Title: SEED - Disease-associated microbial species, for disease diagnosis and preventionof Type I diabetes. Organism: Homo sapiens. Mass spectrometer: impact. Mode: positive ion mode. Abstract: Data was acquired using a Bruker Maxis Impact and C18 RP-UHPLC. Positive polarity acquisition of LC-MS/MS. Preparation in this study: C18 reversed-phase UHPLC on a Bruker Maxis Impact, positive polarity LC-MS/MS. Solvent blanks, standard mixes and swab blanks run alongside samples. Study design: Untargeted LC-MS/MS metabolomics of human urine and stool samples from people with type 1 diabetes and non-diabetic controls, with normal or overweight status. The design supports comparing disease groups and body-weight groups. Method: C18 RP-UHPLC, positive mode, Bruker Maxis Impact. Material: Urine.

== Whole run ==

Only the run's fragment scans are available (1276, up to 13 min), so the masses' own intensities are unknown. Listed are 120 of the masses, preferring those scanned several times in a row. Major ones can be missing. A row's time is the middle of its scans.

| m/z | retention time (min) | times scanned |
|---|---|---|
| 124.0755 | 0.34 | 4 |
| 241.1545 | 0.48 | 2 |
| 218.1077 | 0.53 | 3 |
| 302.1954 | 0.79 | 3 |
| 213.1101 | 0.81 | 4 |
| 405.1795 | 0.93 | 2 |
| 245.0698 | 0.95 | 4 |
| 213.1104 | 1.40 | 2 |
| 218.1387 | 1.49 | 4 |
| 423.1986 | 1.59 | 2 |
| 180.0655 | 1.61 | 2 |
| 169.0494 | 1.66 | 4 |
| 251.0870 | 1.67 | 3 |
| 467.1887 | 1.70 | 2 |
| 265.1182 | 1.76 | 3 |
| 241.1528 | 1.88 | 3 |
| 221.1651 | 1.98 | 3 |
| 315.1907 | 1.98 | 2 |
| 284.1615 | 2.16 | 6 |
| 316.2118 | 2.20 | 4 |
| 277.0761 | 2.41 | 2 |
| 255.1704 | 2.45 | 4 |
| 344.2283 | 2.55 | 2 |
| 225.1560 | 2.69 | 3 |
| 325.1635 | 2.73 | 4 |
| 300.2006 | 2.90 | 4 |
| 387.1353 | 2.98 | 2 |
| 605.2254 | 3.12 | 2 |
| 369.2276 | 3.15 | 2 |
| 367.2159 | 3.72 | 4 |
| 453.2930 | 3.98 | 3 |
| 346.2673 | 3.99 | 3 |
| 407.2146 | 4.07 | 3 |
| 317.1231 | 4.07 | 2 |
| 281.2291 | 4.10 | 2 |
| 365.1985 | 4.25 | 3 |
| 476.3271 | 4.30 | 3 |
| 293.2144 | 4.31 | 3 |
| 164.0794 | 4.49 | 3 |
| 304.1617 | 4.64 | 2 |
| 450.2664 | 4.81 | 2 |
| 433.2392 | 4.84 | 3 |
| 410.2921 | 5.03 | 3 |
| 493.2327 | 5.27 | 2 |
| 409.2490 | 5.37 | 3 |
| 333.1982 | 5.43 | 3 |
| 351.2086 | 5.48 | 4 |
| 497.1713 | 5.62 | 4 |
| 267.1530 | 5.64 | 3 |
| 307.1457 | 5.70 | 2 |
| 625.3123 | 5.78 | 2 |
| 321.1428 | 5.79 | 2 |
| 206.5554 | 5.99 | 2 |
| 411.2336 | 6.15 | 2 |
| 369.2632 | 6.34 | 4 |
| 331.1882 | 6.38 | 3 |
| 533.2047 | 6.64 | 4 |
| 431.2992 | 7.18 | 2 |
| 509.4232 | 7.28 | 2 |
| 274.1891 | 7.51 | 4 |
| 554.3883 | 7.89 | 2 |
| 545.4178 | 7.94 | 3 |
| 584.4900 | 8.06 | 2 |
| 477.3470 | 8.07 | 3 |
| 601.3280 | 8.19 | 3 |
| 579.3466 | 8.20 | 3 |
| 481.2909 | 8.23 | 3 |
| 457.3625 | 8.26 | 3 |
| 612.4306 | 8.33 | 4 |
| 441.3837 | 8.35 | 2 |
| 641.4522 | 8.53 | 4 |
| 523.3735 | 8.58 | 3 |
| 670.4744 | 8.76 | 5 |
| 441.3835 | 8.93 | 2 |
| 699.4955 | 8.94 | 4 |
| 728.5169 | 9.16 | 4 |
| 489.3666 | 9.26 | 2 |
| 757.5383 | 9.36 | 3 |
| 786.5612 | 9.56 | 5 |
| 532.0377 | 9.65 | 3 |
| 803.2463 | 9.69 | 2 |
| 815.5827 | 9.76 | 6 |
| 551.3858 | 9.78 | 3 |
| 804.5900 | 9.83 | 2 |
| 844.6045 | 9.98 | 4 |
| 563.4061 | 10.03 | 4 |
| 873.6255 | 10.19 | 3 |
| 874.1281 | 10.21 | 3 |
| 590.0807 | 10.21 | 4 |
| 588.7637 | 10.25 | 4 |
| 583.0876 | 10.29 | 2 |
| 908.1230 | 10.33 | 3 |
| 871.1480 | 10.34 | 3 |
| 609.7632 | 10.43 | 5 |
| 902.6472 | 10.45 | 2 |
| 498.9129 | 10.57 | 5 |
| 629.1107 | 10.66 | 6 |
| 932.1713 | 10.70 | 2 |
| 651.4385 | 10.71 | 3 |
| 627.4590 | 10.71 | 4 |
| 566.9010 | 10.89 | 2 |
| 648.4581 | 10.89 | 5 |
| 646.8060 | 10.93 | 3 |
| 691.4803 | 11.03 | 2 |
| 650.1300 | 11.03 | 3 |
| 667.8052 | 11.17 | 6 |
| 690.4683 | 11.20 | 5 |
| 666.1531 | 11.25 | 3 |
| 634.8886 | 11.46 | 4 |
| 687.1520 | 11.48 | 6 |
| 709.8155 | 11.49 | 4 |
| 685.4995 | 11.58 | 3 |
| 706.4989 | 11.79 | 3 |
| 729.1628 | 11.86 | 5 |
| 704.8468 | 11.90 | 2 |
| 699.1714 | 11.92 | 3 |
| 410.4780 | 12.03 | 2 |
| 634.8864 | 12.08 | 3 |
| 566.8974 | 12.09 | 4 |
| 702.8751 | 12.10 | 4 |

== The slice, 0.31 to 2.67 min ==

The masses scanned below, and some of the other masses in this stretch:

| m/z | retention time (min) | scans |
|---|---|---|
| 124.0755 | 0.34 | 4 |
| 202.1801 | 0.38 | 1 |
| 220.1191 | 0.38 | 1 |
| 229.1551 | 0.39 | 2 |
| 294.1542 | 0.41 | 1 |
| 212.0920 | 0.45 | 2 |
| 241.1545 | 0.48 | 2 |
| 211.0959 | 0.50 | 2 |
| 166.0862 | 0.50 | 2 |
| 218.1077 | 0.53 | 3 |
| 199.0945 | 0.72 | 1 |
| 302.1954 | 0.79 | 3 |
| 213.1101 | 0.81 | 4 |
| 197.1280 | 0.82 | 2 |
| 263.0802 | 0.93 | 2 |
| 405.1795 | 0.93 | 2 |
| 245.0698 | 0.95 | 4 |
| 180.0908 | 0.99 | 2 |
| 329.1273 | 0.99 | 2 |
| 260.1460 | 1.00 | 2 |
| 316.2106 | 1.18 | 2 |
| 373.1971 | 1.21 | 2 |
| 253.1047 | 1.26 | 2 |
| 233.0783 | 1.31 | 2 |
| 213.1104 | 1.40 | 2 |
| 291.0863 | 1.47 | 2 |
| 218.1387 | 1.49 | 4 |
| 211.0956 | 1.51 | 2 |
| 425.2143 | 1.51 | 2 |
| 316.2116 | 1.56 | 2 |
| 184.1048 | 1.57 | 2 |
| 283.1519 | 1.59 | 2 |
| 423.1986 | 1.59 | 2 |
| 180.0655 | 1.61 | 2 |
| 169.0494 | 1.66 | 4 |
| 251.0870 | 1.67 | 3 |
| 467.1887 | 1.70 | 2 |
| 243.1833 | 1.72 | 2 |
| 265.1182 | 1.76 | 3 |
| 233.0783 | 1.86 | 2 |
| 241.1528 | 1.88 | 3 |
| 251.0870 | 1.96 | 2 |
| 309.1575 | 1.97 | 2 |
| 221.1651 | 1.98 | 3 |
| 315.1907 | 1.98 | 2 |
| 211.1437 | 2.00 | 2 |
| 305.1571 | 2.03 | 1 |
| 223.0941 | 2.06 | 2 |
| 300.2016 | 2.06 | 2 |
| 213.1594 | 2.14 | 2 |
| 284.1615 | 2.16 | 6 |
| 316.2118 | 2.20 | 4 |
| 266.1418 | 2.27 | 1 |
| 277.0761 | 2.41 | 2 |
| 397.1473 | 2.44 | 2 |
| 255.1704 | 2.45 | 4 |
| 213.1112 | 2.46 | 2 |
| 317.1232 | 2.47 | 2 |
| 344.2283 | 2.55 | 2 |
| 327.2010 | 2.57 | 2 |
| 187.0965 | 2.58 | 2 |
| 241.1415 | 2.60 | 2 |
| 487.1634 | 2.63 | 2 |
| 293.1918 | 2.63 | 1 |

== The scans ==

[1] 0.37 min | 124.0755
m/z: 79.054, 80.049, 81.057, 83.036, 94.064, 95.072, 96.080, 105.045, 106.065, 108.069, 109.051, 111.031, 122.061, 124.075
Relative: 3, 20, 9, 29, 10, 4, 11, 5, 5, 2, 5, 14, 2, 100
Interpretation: C7H10NO+; most likely C7H9NO as [M+H]+. No structure assigned. Confidence 0.98. Likely class: Pyridines and derivatives.
Annotated peaks:
  79.054 C6H7+ loss of CH3NO
  80.049 C5H6N+ loss of C2H4O
  94.064 C6H8N+ loss of CH2O
  96.080 C6H10N+ loss of CO
  106.065 C7H8N+ loss of H2O
  124.075 C7H10NO+ (precursor)

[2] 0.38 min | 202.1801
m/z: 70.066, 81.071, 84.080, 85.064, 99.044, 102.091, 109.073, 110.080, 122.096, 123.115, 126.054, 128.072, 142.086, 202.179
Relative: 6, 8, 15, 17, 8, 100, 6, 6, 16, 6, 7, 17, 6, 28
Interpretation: C11H24NO2+; most likely C11H23NO2 as [M+H]+. No structure assigned. Confidence 0.91.
Ranked candidates for C11H23NO2 [M+H]+:
  4-Hydroxy-1-(2-hydroxyethyl)-2,2,6,6-tetramethylpiperidine, CC1(C)CC(O)CC(C)(C)N1CCO (0.32)
  other (0.68)
Annotated peaks:
  70.066 C4H8N+
  81.071 C6H9+
  84.080 C5H10N+
  85.064 C5H9O+
  99.044 C5H7O2+
  102.091 C5H12NO+
  122.096 C8H12N+
  202.179 C11H24NO2+ (precursor)

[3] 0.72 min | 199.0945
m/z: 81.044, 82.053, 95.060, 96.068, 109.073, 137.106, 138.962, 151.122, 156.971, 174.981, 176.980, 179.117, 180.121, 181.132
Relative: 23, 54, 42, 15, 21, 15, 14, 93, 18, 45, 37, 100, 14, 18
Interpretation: The ion is C8H16NaO4+. Another ion of the same compound would help confirm this. Much of the strong signal is not assigned to this ion.

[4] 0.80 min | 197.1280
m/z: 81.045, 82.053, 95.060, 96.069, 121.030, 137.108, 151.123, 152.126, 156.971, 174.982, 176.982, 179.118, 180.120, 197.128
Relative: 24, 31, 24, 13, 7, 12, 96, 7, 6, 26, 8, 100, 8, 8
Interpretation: C10H17N2O2+; most likely C10H16N2O2 as [M+H]+. No structure assigned. Confidence 0.96.
Ranked candidates for C10H16N2O2 [M+H]+:
  7-(1H-imidazol-2-yl)heptanoic acid, O=C(O)CCCCCCc1ncc[nH]1 (0.15)
  7-(1H-imidazol-5-yl)heptanoic acid, O=C(O)CCCCCCc1cnc[nH]1 (0.08)
  other (0.77)
Annotated peaks:
  81.045 C4H5N2+
  95.060 C5H7N2+
  137.108 C8H13N2+ loss of C2H4O2
  151.123 C9H15N2+ loss of CH2O2
  179.118 C10H15N2O+ loss of H2O
  197.128 C10H17N2O2+ (precursor)

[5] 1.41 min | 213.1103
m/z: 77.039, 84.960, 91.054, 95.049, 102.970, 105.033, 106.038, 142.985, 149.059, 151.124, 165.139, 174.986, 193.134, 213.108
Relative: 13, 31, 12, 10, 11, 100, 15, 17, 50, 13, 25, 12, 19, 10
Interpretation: Ion formula probably C11H17O4+. This scan alone may not settle the call. Confidence 0.66.
Annotated peaks:
  77.039 C6H5+
  91.054 C7H7+
  95.049 C6H7O+
  105.033 C7H5O+
  149.059 C9H9O2+

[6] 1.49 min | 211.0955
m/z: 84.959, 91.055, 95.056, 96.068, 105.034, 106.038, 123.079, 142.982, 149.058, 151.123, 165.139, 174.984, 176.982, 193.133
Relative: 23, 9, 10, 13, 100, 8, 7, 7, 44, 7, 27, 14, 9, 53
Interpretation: The ion is C11H15O4+. This scan alone may not settle the call. Confidence 0.92.
Ranked candidates for C11H14O4 [M+H]+:
  2-(2-Hydroxyethoxy)ethyl benzoate, O=C(OCCOCCO)c1ccccc1 (0.21)
  other (0.79)
Annotated peaks:
  91.055 C7H7+
  105.034 C7H5O+
  123.079 C8H11O+ loss of C3H4O3
  149.058 C9H9O2+ loss of C2H6O2

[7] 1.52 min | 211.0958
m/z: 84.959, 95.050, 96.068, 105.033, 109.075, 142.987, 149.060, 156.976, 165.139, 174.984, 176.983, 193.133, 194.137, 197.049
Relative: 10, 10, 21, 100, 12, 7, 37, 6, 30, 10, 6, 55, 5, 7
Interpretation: The ion is C11H15O4+. This scan alone may not settle the call. Confidence 0.94.
Ranked candidates for C11H14O4 [M+H]+:
  2-(2-Hydroxyethoxy)ethyl benzoate, O=C(OCCOCCO)c1ccccc1 (0.21)
  other (0.79)
Annotated peaks:
  95.050 C6H7O+
  105.033 C7H5O+
  149.060 C9H9O2+ loss of C2H6O2

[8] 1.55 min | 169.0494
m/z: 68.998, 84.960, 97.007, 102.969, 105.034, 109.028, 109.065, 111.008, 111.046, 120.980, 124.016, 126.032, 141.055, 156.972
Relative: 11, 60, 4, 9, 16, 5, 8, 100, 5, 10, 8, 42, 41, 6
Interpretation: Tentatively 2,6-Dimethoxyquinone, COC1=CC(=O)C=C(OC)C1=O (C8H8O4, [M+H]+). Confidence 0.58.
Ranked candidates for C8H8O4 [M+H]+:
  2,6-Dimethoxyquinone, COC1=CC(=O)C=C(OC)C1=O (0.58)
  2,5-Dimethoxy-1,4-benzoquinone, COC1=CC(=O)C(OC)=CC1=O (0.14)
  4,5-dimethoxycyclohexa-3,5-diene-1,2-dione, COC1=CC(=O)C(=O)C=C1OC (0.05)
  3,5-dimethoxycyclohexa-3,5-diene-1,2-dione, COC1=CC(=O)C(=O)C(OC)=C1 (0.04)
  other (0.19)
Annotated peaks:
  68.998 C3HO2+
  105.034 C7H5O+ loss of CH2O2 + H2O
  109.028 C6H5O2+ loss of C2H4O2
  111.008 C5H3O3+ loss of C3H6O
  111.046 C6H7O2+ loss of C2H2O2
  141.055 C7H9O3+ loss of CO

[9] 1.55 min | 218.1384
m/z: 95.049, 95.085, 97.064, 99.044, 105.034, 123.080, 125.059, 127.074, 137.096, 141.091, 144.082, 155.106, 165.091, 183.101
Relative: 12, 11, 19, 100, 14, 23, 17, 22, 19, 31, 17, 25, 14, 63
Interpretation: C10H20NO4+; most likely C10H16O4 as [M+NH4]+. No structure assigned. Confidence 0.97.
Ranked candidates for C10H16O4 [M+NH4]+:
  6,9-dioxo-decanoic acid, CC(=O)CCC(=O)CCCCC(=O)O (0.32)
  4-acetyl-4-hydroxyoctane-2,7-dione, CC(=O)CCC(O)(CC(C)=O)C(C)=O (0.03)
  other (0.65)
Annotated peaks:
  95.049 C6H7O+
  95.085 C7H11+
  97.064 C6H9O+
  99.044 C5H7O2+
  105.034 C7H5O+
  123.080 C8H11O+
  125.059 C7H9O2+
  127.074 C7H11O2+ loss of C3H9NO2
  137.096 C9H13O+
  141.091 C8H13O2+ loss of C2H7NO2
  155.106 C9H15O2+ loss of CH5NO2
  165.091 C10H13O2+ loss of 2 H2O + NH3
  183.101 C10H15O3+ loss of H2O + NH3

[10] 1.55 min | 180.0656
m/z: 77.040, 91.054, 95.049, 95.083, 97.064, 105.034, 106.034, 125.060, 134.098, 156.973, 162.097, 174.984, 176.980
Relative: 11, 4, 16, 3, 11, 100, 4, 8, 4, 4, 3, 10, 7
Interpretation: The ion is C9H10NO3+. Confidence 1.00. Likely class: Benzene and substituted derivatives.
Annotated peaks:
  77.040 C6H5+
  95.049 C6H7O+ loss of C3H3NO2
  97.064 C6H9O+ loss of C3HNO2
  105.034 C7H5O+ loss of C2H5NO2
  125.060 C7H9O2+ loss of C2HNO

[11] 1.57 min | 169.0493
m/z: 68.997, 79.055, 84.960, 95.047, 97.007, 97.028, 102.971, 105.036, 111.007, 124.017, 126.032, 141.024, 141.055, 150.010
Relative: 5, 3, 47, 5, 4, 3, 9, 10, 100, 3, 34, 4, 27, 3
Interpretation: Tentatively 2,6-Dimethoxyquinone, COC1=CC(=O)C=C(OC)C1=O (C8H8O4, [M+H]+). Confidence 0.58. Likely class: Organooxygen compounds.
Ranked candidates for C8H8O4 [M+H]+:
  2,6-Dimethoxyquinone, COC1=CC(=O)C=C(OC)C1=O (0.58)
  2,5-Dimethoxy-1,4-benzoquinone, COC1=CC(=O)C(OC)=CC1=O (0.14)
  4,5-dimethoxycyclohexa-3,5-diene-1,2-dione, COC1=CC(=O)C(=O)C=C1OC (0.05)
  3,5-dimethoxycyclohexa-3,5-diene-1,2-dione, COC1=CC(=O)C(=O)C(OC)=C1 (0.04)
  other (0.19)
Annotated peaks:
  68.997 C3HO2+
  111.007 C5H3O3+ loss of C3H6O
  141.055 C7H9O3+ loss of CO

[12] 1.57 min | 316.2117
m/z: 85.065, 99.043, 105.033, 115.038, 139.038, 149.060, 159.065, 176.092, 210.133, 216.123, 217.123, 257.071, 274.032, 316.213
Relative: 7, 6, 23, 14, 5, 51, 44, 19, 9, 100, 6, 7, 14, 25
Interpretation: Tentatively COC(=O)CCC(=O)OCCN1C(C)(C)CC(O)CC1(C)C or a related isomer (C16H29NO5, [M+H]+). Confidence 0.52.
Ranked candidates for C16H29NO5 [M+H]+:
  COC(=O)CCC(=O)OCCN1C(C)(C)CC(O)CC1(C)C (0.41)
  C=C(CC(=O)OC)OOCCN1C(C)(C)CC(O)CC1(C)C (0.07)
  COC(=O)CCC(=O)OCCN1C(C)(C)CCC(O)C1(C)C (0.05)
  other (0.47)
Annotated peaks:
  85.065 C5H9O+
  99.043 C5H7O2+
  105.033 C7H5O+
  115.038 C5H7O3+
  139.038 C7H7O3+
  149.060 C9H9O2+
  159.065 C7H11O4+
  176.092 C7H14NO4+
  210.133 C8H20NO5+
  216.123 C10H18NO4+
  316.213 C16H30NO5+ (precursor)

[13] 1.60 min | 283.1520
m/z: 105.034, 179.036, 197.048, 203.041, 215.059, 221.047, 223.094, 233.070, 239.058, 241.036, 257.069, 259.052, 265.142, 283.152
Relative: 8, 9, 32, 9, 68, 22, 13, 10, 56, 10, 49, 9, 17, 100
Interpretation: Ion formula probably C13H24NaO5+. Much of the strong signal is not assigned to this ion.

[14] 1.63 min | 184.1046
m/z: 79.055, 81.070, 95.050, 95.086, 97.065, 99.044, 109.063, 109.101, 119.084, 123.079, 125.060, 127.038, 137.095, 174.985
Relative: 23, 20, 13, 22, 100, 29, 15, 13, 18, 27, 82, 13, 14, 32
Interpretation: Formula: undetermined. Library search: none.

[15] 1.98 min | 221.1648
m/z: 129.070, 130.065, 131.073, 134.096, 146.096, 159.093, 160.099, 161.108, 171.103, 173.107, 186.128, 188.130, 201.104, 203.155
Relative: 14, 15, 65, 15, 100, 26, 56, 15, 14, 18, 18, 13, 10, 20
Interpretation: C13H21N2O+; most likely C13H20N2O as [M+H]+. No structure assigned. Confidence 0.81.
Annotated peaks:
  129.070 C10H9+
  134.096 C9H12N+ loss of C4H9NO
  146.096 C10H12N+ loss of C3H9NO
  159.093 C10H11N2+
  161.108 C10H13N2+ loss of C3H8O
  173.107 C11H13N2+
  186.128 C13H16N+ loss of H2O + NH3
  203.155 C13H19N2+ loss of H2O

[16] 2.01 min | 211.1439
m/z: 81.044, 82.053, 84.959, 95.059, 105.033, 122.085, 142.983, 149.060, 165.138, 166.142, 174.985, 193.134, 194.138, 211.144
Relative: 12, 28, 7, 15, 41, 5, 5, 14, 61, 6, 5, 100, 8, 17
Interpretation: C11H19N2O2+; most likely C11H18N2O2 as [M+H]+. No structure assigned. Confidence 0.98.
Ranked candidates for C11H18N2O2 [M+H]+:
  8-(1H-imidazol-2-yl)octanoic acid, O=C(O)CCCCCCCc1ncc[nH]1 (0.14)
  8-(1H-imidazol-5-yl)octanoic acid, O=C(O)CCCCCCCc1cnc[nH]1 (0.07)
  7-(1-methylimidazol-2-yl)heptanoic acid, Cn1ccnc1CCCCCCC(=O)O (0.04)
  other (0.75)
Annotated peaks:
  81.044 C4H5N2+
  95.059 C5H7N2+
  105.033 C7H5O+
  165.138 C10H17N2+ loss of CH2O2
  193.134 C11H17N2O+ loss of H2O
  211.144 C11H19N2O2+ (precursor)

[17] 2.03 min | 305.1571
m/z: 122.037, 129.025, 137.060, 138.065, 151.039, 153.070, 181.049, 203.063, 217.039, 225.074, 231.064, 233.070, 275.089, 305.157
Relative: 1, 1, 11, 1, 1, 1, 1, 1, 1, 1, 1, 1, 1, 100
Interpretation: Likely Hexaethylene glycol, OCCOCCOCCOCCOCCOCCO (C12H26O7, [M+Na]+). Another ion of the same compound would help confirm this. Confidence 0.79.
Annotated peaks:
  137.060 C8H9O2+
  305.157 C12H26NaO7+ (precursor)

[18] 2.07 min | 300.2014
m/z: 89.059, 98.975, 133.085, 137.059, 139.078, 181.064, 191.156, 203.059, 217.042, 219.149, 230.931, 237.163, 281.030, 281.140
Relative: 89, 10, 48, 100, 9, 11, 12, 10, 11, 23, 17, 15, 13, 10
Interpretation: Comes out with scan 17, and the two masses fit one molecule, C12H26O7, as [M+Na]+ there and [M+NH4]+ here. The ion is then C12H30NO7+.
Annotated peaks:
  89.059 C4H9O2+
  133.085 C6H13O3+
  137.059 C8H9O2+

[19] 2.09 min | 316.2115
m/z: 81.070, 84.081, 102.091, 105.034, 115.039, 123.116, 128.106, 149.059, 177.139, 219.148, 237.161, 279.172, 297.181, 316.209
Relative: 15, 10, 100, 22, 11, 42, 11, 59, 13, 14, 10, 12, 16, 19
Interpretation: C16H30NO5+; most likely C16H29NO5 as [M+H]+. No structure assigned. Confidence 0.85. Likely class: Fatty Acyls.
Ranked candidates for C16H29NO5 [M+H]+:
  COC(=O)CCC(=O)OCCN1C(C)(C)CC(O)CC1(C)C (0.21)
  COC(=O)CCC(=O)OC1CC(C)(C)N(CCO)C(C)(C)C1 (in silico) (0.06)
  other (0.73)
Annotated peaks:
  81.070 C6H9+
  84.081 C5H10N+
  102.091 C5H12NO+
  105.034 C7H5O+
  115.039 C5H7O3+
  123.116 C9H15+
  128.106 C7H14NO+
  149.059 C9H9O2+
  316.209 C16H30NO5+ (precursor)

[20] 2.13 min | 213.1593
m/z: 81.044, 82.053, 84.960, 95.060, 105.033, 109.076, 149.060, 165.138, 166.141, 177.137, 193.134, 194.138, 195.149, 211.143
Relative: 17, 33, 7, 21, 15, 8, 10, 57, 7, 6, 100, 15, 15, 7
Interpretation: C11H21N2O2+; most likely C11H20N2O2 as [M+H]+. No structure assigned. Confidence 0.98.
Annotated peaks:
  81.044 C4H5N2+
  95.060 C5H7N2+
  105.033 C7H5O+
  109.076 C6H9N2+
  165.138 C10H17N2+ loss of CH4O2
  177.137 C11H17N2+ loss of 2 H2O
  195.149 C11H19N2O+ loss of H2O

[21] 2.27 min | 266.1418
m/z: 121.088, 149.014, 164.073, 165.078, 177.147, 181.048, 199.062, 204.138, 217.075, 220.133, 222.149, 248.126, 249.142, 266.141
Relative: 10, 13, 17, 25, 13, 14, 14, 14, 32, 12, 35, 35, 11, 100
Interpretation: Ion formula probably C14H20NO4+. This scan alone may not settle the call.

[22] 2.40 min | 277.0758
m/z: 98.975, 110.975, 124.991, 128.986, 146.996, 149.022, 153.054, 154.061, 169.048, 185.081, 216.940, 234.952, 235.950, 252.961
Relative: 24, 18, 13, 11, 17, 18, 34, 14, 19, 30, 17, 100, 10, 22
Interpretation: The ion is C12H13N4O2S+. This scan alone may not settle the call. Much of the strong signal is not assigned to this ion.

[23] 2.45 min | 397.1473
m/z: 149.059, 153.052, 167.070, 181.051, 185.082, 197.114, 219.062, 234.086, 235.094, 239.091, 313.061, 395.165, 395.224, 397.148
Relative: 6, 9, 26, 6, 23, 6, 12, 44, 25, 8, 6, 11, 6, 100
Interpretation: C17H26NaO9+; most likely C17H26O9 as [M+Na]+. No structure assigned. This scan alone may not settle the call. Confidence 0.92.
Ranked candidates for C17H26O9 [M+Na]+:
  Dihydrosyringin, COc1cc(CCCO)cc(OC)c1OC1OC(CO)C(O)C(O)C1O (0.17)
  other (0.83)
Annotated peaks:
  153.052 C6H10NaO3+
  181.051 C9H9O4+
  185.082 C9H13O4+
  197.114 C9H18NaO3+
  219.062 C10H12NaO4+
  235.094 C11H16NaO4+
  397.148 C17H26NaO9+ (precursor)

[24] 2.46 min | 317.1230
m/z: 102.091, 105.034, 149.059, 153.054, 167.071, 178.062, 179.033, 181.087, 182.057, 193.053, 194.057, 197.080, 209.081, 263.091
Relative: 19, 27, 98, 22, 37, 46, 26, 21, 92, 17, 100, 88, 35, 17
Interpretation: C14H21O8+; most likely C14H20O8 as [M+H]+. No structure assigned. This scan alone may not settle the call. Confidence 0.83.
Annotated peaks:
  105.034 C7H5O+
  149.059 C9H9O2+
  153.054 C8H9O3+
  167.071 C9H11O3+
  181.087 C10H13O3+
  197.080 C10H13O4+
  209.081 C11H13O4+
  263.091 C14H15O5+ loss of 3 H2O

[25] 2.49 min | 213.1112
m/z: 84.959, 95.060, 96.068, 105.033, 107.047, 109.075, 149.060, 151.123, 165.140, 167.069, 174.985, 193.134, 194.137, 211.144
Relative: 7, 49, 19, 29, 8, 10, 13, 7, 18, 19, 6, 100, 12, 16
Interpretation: Ion formula probably C11H17O4+. This scan alone may not settle the call. Much of the strong signal is not assigned to this ion.

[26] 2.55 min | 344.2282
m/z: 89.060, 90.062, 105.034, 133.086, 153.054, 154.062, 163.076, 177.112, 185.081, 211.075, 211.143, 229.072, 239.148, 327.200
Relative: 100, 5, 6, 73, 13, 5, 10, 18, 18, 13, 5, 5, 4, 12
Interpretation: heptaethylene glycol, OCCOCCOCCOCCOCCOCCOCCO; C14H30O8, [M+NH4]+. No standard was run. Confidence 0.90.
Ranked candidates for C14H30O8 [M+NH4]+:
  heptaethylene glycol, OCCOCCOCCOCCOCCOCCOCCO (0.90)
  other (0.10)
Annotated peaks:
  89.060 C4H9O2+ (*CCOCCO)
  105.034 C7H5O+
  133.086 C6H13O3+ (*CCOCCOCCO)
  153.054 C8H9O3+
  163.076 C10H11O2+
  177.112 C8H17O4+ (*CCOCCOCCOCCO)
  185.081 C9H13O4+
  239.148 C10H23O6+ (*OCCOCCOCCOCCOCCO)
  327.200 C14H31O8+ loss of NH3

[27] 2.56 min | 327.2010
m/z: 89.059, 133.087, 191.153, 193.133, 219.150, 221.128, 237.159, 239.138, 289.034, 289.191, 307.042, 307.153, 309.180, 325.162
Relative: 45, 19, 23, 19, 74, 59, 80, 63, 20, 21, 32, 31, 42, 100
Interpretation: Elutes with scan 26, and together they fit one molecule, C14H30O8, as [M+NH4]+ there and [M+H]+ here. That would make the ion C14H31O8+.

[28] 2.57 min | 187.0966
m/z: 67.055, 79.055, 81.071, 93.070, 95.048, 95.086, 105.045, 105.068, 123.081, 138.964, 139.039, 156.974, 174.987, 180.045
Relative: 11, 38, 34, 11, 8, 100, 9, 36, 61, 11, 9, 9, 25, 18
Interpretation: C9H15O4+; most likely C9H14O4 as [M+H]+. No structure assigned. Confidence 0.96.
Annotated peaks:
  67.055 C5H7+
  79.055 C6H7+
  81.071 C6H9+
  93.070 C7H9+ loss of C2H6O4
  95.048 C6H7O+ loss of C3H8O3
  95.086 C7H11+ loss of C2H4O4
  123.081 C8H11O+ loss of CH2O2 + H2O
  139.039 C7H7O3+

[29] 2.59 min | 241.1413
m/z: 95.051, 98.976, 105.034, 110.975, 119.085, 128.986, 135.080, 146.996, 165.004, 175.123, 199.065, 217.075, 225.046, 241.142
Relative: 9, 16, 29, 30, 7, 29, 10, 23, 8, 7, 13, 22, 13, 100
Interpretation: Formula: undetermined. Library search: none.

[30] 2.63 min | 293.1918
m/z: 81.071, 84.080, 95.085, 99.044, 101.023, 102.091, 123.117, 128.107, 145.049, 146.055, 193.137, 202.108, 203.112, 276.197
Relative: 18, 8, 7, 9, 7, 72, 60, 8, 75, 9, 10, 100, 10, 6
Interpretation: Small ions: 84.080 C5H10N+, 81.071 C6H9+. Formula: undetermined. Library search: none.

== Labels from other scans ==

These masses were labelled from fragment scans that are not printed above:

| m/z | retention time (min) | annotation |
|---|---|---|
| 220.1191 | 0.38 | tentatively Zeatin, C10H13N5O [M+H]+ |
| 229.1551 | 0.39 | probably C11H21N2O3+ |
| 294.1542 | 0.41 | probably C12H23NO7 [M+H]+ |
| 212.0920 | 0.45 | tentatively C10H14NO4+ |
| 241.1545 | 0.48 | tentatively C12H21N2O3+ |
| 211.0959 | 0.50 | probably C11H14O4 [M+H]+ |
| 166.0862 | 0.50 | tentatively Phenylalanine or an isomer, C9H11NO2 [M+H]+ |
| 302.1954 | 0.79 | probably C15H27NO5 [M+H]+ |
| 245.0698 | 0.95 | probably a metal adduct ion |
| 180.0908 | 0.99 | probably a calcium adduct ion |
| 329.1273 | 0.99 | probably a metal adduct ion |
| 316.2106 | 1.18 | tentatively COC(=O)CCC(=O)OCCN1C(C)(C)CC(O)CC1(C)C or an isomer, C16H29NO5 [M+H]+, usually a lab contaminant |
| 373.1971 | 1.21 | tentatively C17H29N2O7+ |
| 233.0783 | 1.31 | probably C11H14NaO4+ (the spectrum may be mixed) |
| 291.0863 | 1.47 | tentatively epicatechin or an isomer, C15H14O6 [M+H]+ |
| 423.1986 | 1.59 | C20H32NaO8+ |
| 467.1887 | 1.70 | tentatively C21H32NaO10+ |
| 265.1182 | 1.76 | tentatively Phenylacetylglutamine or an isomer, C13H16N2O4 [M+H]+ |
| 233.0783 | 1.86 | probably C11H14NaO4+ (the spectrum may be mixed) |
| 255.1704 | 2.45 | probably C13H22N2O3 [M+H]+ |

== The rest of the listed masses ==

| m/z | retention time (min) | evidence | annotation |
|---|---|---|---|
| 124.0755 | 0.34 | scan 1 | probably C7H9NO [M+H]+ |
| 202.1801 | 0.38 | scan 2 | probably C11H23NO2 [M+H]+ |
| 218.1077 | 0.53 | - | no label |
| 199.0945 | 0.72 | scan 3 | probably C8H16NaO4+ (the spectrum may be mixed) |
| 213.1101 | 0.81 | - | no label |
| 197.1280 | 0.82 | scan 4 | probably C10H16N2O2 [M+H]+ |
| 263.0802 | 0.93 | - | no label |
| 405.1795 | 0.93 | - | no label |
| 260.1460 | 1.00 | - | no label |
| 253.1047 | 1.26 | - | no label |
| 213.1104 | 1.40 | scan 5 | tentatively C11H17O4+ |
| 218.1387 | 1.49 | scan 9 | probably C10H16O4 [M+NH4]+ |
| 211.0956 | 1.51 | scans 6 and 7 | probably C11H15O4+ |
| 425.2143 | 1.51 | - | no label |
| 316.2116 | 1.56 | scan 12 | tentatively COC(=O)CCC(=O)OCCN1C(C)(C)CC(O)CC1(C)C or an isomer, C16H29NO5 [M+H]+, usually a lab contaminant |
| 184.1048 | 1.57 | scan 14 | no label |
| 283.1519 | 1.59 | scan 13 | tentatively C13H24NaO5+ (the spectrum may be mixed) |
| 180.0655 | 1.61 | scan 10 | C9H10NO3+ |
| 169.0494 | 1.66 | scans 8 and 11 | tentatively 2,6-Dimethoxyquinone, C8H8O4 [M+H]+ |
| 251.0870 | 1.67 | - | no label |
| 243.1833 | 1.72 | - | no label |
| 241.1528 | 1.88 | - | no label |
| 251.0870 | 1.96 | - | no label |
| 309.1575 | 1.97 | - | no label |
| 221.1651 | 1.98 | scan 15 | probably C13H20N2O [M+H]+ |
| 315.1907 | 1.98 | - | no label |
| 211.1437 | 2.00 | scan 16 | probably C11H18N2O2 [M+H]+ |
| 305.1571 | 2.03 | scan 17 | likely Hexaethylene glycol, C12H26O7 [M+Na]+, usually a lab contaminant |
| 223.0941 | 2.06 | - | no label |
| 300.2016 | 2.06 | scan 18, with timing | probably [M+NH4]+ of the molecule that gives 305.1571 (likely Hexaethylene glycol), usually a lab contaminant |
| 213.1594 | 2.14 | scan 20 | probably C11H20N2O2 [M+H]+ |
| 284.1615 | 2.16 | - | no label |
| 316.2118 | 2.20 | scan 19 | probably C16H29NO5 [M+H]+ |
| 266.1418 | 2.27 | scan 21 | tentatively C14H20NO4+ |
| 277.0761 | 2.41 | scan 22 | probably C12H13N4O2S+ (the spectrum may be mixed) |
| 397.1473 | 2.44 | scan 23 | probably C17H26O9 [M+Na]+ |
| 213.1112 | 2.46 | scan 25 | tentatively C11H17O4+ (the spectrum may be mixed) |
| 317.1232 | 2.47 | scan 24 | probably C14H20O8 [M+H]+ |
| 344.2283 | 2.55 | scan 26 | heptaethylene glycol, C14H30O8 [M+NH4]+, usually a lab contaminant |
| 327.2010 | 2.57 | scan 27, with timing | probably [M+H]+ of the molecule that gives 344.2283 (heptaethylene glycol), usually a lab contaminant |
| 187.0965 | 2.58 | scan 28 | probably C9H14O4 [M+H]+ |
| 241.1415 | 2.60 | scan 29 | no label |
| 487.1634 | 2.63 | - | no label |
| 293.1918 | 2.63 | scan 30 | no label |

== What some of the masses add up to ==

- At 2.03 min, 2 masses probably come from one molecule, likely Hexaethylene glycol (C12H26O7), usually a lab contaminant: 305.1571 [M+Na]+ and 300.2016 [M+NH4]+.
- At 2.55 min, 2 masses probably come from one molecule, heptaethylene glycol (C14H30O8), usually a lab contaminant: 344.2283 [M+NH4]+ and 327.2010 [M+H]+.